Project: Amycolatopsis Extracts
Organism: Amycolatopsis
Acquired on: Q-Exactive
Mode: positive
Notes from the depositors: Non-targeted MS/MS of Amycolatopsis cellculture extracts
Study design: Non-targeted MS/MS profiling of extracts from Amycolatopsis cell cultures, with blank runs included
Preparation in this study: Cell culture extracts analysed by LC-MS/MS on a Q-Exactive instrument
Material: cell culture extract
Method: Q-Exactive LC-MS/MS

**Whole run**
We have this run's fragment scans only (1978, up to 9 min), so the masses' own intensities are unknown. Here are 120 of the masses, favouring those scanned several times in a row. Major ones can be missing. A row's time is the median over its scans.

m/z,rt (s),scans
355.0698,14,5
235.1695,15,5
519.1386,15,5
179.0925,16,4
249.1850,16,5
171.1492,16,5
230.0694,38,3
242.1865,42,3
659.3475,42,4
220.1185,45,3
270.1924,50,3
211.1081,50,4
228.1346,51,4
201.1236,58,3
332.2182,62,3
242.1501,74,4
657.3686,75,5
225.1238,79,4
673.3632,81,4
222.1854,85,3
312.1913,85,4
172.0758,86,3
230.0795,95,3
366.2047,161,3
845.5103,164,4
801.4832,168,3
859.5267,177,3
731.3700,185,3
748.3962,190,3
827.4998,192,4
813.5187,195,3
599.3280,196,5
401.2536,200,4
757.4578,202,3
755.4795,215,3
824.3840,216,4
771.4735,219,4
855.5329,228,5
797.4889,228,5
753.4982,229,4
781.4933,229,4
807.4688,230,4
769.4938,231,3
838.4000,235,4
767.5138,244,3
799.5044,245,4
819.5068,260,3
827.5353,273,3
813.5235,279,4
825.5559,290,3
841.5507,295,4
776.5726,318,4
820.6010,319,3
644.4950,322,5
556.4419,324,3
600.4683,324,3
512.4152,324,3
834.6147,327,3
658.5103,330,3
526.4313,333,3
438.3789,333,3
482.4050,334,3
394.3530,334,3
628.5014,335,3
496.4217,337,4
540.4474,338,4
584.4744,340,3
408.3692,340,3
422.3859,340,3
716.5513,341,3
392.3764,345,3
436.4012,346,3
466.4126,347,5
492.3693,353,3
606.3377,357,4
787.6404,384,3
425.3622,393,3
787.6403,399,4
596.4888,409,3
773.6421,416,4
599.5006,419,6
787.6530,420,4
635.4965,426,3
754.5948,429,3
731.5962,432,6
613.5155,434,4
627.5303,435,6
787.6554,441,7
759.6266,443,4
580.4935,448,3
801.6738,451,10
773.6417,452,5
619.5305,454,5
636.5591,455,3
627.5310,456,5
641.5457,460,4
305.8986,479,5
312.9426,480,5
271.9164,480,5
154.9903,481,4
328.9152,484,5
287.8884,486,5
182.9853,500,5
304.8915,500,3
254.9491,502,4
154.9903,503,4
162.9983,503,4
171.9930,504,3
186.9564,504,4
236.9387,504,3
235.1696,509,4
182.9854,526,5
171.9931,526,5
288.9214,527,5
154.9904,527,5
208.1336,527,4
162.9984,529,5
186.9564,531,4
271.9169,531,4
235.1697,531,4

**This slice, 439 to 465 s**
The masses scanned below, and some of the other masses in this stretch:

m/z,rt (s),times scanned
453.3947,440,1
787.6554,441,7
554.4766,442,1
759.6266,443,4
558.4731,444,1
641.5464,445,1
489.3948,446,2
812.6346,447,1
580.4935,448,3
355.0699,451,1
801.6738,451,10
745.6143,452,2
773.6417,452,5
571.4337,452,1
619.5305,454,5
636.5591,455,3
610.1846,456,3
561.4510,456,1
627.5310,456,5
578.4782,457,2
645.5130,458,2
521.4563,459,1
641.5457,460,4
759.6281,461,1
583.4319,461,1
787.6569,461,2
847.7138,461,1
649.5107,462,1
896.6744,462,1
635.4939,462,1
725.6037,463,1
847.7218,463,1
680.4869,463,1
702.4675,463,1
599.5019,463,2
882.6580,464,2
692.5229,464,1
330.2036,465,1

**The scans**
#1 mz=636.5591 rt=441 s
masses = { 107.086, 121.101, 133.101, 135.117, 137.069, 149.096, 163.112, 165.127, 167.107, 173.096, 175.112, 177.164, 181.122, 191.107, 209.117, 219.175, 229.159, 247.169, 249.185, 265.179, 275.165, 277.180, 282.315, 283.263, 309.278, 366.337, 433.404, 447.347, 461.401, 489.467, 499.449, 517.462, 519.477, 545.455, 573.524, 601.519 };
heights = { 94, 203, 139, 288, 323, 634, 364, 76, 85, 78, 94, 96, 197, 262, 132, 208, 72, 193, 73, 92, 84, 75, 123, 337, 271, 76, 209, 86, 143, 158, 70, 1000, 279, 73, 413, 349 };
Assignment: Ion formula probably C39H74NO5+. (p = 0.82).
Fragment ions:
  107.086 = C8H11+
  121.101 = C9H13+
  133.101 = C10H13+
  135.117 = C10H15+
  149.096 = C10H13O+
  163.112 = C11H15O+
  165.127 = C11H17O+
  167.107 = C10H15O2+
  173.096 = C12H13O+
  175.112 = C12H15O+
  177.164 = C13H21+
  181.122 = C11H17O2+
  191.107 = C12H15O2+
  209.117 = C12H17O3+
  219.175 = C15H23O+
  229.159 = C16H21O+
  247.169 = C16H23O2+
  249.185 = C16H25O2+
  265.179 = C16H25O3+
  275.165 = C17H23O3+
  277.180 = C17H25O3+
  282.315 = C19H40N+
  283.263 = C18H35O2+
  309.278 = C20H37O2+
  366.337 = C23H44NO2+
  433.404 = C29H53O2+
  461.401 = C30H53O3+
  489.467 = C33H61O2+
  517.462 = C34H61O3+
  519.477 = C34H63O3+
  573.524 = C38H69O3+ (CH5NO2 lost)
  601.519 = C39H69O4+ (H2O + NH3 lost)

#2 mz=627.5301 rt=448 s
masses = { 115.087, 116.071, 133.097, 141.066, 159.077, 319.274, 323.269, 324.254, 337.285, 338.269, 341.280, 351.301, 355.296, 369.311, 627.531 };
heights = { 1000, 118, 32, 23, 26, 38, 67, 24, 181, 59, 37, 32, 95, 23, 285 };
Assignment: Ion C36H71N2O6+, likely [M+H]+ of C36H70N2O6; structure open. (p = 0.99). Likely class: Carboxylic acids and derivatives.
Fragment ions:
  115.087 = C5H11N2O+
  116.071 = C5H10NO2+
  323.269 = C19H35N2O2+
  337.285 = C20H37N2O2+
  338.269 = C20H36NO3+
  355.296 = C20H39N2O3+
  627.531 = C36H71N2O6+ precursor

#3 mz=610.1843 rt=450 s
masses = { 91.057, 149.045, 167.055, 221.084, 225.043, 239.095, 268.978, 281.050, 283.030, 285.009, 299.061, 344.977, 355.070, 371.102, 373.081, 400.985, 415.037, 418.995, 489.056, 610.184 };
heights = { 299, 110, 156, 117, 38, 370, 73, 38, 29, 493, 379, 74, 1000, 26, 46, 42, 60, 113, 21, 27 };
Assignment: Likely siloxane background ion. (p = 0.95)

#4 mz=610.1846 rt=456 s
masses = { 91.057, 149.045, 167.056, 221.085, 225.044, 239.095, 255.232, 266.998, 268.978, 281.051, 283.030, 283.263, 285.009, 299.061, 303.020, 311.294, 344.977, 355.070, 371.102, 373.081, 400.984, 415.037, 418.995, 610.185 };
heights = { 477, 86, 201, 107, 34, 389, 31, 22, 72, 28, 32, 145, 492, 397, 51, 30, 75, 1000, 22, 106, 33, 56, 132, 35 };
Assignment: Likely siloxane background ion. (p = 0.95)

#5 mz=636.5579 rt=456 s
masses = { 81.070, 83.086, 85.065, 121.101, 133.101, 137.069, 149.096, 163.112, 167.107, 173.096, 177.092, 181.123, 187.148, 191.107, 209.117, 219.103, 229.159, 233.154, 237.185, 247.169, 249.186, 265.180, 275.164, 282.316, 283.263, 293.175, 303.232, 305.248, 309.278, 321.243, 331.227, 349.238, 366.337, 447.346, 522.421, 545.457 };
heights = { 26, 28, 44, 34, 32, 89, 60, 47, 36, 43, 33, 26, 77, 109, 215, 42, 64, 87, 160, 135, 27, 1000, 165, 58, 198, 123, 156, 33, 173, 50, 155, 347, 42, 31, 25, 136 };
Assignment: Ion C39H74NO5+, likely [M+NH4]+ of C39H70O5; structure open. This scan alone may not settle the call. (p = 0.88).
Fragment ions:
  85.065 = C5H9O+
  149.096 = C10H13O+
  163.112 = C11H15O+
  173.096 = C12H13O+
  187.148 = C14H19+
  191.107 = C12H15O2+
  209.117 = C12H17O3+
  219.103 = C13H15O3+
  229.159 = C16H21O+
  233.154 = C15H21O2+
  237.185 = C15H25O2+
  247.169 = C16H23O2+
  265.180 = C16H25O3+
  275.164 = C17H23O3+
  282.316 = C19H40N+
  283.263 = C18H35O2+
  293.175 = C17H25O4+
  303.232 = C20H31O2+
  309.278 = C20H37O2+
  321.243 = C20H33O3+
  331.227 = C21H31O3+
  349.238 = C21H33O4+
  366.337 = C23H44NO2+

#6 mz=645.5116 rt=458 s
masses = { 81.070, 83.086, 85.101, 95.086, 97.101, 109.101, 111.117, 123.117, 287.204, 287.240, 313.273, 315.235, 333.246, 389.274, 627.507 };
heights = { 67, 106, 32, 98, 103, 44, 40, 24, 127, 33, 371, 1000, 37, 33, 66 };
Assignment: Formula candidates: C37H73O6S+, score 0.22. By mass alone: 97.101 C7H13+, 95.086 C7H11+, 83.086 C6H11+, 81.070 C6H9+.

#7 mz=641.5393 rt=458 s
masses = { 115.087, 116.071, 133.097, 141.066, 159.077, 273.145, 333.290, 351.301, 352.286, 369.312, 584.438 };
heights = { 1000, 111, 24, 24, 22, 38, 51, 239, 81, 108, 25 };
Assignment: By mass alone: 116.071 C5H10NO2+, 115.087 C5H11N2O+.

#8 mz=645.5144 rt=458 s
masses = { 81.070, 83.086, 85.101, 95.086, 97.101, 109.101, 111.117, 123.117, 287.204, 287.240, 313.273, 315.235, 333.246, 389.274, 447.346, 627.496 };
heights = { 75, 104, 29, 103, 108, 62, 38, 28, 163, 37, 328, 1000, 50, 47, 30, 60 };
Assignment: By mass alone: 109.101 C8H13+, 97.101 C7H13+, 95.086 C7H11+, 83.086 C6H11+, 81.070 C6H9+.

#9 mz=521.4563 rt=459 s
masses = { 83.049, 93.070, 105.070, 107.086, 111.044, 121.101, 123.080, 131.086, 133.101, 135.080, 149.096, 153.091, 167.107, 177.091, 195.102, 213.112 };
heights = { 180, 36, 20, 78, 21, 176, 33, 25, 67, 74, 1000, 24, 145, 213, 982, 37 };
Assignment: Ion formula probably C33H61O4+. (p = 0.65).
Fragment ions:
  83.049 = C5H7O+
  107.086 = C8H11+
  121.101 = C9H13+
  133.101 = C10H13+
  135.080 = C9H11O+
  149.096 = C10H13O+
  167.107 = C10H15O2+
  177.091 = C11H13O2+
  195.102 = C11H15O3+

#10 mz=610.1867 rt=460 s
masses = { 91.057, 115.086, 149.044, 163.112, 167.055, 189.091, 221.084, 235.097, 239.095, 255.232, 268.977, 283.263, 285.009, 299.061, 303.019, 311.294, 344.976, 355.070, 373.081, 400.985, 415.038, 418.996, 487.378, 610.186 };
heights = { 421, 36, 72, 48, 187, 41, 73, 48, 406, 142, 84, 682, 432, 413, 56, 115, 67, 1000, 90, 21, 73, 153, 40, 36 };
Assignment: Likely siloxane background ion. (p = 0.95)

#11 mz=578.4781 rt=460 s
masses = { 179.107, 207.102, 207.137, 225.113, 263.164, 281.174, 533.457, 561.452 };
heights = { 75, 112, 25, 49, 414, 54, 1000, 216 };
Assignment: Ion C35H64NO5+, likely [M+NH4]+ of C35H60O5; structure open. (p = 0.81).
Fragment ions:
  179.107 = C11H15O2+
  207.102 = C12H15O3+
  225.113 = C12H17O4+
  263.164 = C16H23O3+
  281.174 = C16H25O4+
  533.457 = C34H61O4+ (CH3NO lost)
  561.452 = C35H61O5+ (NH3 lost)

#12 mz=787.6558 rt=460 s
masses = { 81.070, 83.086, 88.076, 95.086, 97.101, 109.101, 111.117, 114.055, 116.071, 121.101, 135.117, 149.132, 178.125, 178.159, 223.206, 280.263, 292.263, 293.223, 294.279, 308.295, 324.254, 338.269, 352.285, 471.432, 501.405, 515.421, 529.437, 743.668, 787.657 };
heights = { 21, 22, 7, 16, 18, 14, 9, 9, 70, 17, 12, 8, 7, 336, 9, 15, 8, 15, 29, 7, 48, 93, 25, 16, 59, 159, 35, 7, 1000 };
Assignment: By mass alone: 121.101 C9H13+, 116.071 C5H10NO2+, 97.101 C7H13+, 83.086 C6H11+, 81.070 C6H9+.

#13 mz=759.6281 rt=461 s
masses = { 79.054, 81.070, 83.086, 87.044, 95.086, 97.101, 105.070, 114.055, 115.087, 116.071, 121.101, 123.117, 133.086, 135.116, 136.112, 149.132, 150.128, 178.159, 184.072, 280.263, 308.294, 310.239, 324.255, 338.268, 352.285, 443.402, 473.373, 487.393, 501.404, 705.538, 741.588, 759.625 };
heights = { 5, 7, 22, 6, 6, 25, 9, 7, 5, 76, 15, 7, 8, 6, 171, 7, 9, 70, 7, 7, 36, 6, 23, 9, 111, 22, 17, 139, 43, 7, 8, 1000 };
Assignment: By mass alone: 150.128 C10H16N+, 136.112 C9H14N+, 121.101 C9H13+, 116.071 C5H10NO2+, 105.070 C8H9+, 97.101 C7H13+, 83.086 C6H11+.

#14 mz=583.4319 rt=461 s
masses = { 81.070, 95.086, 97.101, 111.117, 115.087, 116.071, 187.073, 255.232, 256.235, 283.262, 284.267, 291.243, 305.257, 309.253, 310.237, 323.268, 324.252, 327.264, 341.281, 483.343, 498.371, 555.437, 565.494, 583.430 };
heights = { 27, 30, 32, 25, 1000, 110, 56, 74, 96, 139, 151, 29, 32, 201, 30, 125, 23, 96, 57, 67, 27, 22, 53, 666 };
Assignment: Elutes with scan 11, and the two masses fit one molecule, C35H60O5, as [M+NH4]+ there and [M+Na]+ here. The ion is then C35H60NaO5+.

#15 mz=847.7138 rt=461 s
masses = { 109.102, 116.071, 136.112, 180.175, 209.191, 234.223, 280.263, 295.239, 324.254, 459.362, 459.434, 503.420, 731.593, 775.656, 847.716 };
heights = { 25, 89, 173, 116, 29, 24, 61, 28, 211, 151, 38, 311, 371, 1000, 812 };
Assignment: By mass alone: 136.112 C9H14N+, 116.071 C5H10NO2+.

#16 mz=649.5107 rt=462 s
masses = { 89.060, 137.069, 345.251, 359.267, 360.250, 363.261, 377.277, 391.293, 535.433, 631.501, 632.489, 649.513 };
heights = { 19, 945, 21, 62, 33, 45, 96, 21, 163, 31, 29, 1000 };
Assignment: Ion C36H70N2NaO6+, likely [M+Na]+ of C36H70N2O6; structure open. (p = 0.90). Likely class: Carboxylic acids and derivatives. This ion alone may not settle the call.
Fragment ions:
  137.069 = C5H10N2NaO+
  359.267 = C20H36N2NaO2+
  363.261 = C19H36N2NaO3+
  377.277 = C20H38N2NaO3+
  535.433 = C31H60NaO5+
  649.513 = C36H70N2NaO6+ precursor

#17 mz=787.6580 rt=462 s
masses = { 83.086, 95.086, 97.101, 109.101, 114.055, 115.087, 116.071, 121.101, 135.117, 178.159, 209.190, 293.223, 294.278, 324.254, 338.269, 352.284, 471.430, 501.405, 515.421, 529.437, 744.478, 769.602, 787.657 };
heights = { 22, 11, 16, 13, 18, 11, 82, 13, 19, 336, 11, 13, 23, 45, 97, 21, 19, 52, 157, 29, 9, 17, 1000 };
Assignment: By mass alone: 135.117 C10H15+, 116.071 C5H10NO2+, 114.055 C5H8NO2+, 83.086 C6H11+.

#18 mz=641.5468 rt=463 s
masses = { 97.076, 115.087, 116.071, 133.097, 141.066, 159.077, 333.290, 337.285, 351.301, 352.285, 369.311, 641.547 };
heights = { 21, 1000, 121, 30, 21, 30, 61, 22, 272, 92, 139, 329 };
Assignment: Ion C37H73N2O6+, likely [M+H]+ of C37H72N2O6; structure open. (p = 0.96). Likely class: Carboxylic acids and derivatives.
Fragment ions:
  115.087 = C5H11N2O+
  116.071 = C5H10NO2+
  333.290 = C21H37N2O+
  351.301 = C21H39N2O2+
  352.285 = C21H38NO3+
  369.311 = C21H41N2O3+
  641.547 = C37H73N2O6+ precursor
Candidates for C37H72N2O6 [M+H]+, with the chance of each:
  CCCCCCCCCCCCCC(O)CC(=O)OC(CCCCCCCCCCCCC)CC(=O)NC(CCCN)C(=O)O (in silico): 12%
  CC(C)CCCCCCCCCCC(O)CC(=O)OC(CCCCCCCCCCC(C)C)CC(=O)NC(CCCN)C(=O)O (in silico): 5%
  other: 83%

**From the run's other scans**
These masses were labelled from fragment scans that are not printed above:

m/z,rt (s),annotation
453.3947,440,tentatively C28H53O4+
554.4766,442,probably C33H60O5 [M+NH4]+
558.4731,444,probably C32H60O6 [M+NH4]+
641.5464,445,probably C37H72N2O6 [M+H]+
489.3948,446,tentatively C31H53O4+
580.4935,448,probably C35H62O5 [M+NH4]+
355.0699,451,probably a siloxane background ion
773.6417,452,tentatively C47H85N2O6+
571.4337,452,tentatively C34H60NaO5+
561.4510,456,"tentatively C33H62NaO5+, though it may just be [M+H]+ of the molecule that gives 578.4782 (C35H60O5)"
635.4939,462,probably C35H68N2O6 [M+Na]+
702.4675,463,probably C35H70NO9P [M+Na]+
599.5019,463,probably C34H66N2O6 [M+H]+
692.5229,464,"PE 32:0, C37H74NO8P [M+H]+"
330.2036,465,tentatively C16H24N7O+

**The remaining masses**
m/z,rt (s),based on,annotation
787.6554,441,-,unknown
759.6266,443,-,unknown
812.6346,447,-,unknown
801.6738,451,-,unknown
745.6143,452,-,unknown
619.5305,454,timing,probably [M+H]+ of the molecule that gives 636.5591 (C39H70O5)
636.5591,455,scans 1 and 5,probably C39H70O5 [M+NH4]+
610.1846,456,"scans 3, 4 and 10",probably a siloxane background ion
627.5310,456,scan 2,probably C36H70N2O6 [M+H]+
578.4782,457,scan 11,probably C35H60O5 [M+NH4]+
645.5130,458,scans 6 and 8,unknown
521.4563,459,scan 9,tentatively C33H61O4+
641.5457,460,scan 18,probably C37H72N2O6 [M+H]+
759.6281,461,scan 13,unknown
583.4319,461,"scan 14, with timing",probably [M+Na]+ of the molecule that gives 578.4782 (C35H60O5)
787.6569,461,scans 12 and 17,unknown
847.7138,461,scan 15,unknown
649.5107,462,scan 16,probably C36H70N2O6 [M+Na]+
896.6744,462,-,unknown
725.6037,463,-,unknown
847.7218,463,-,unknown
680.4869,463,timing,probably [M+H]+ of the molecule that gives 702.4675 (C35H70NO9P)
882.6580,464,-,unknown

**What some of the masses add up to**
- At 455 s, 2 masses probably come from one molecule, C39H70O5: 636.5591 [M+NH4]+ and 619.5305 [M+H]+.
- At 457 s, 2 masses probably come from one molecule, C35H60O5: 578.4782 [M+NH4]+ and 583.4319 [M+Na]+.
- At 463 s, 2 masses probably come from one molecule, C35H70NO9P: 702.4675 [M+Na]+ and 680.4869 [M+H]+.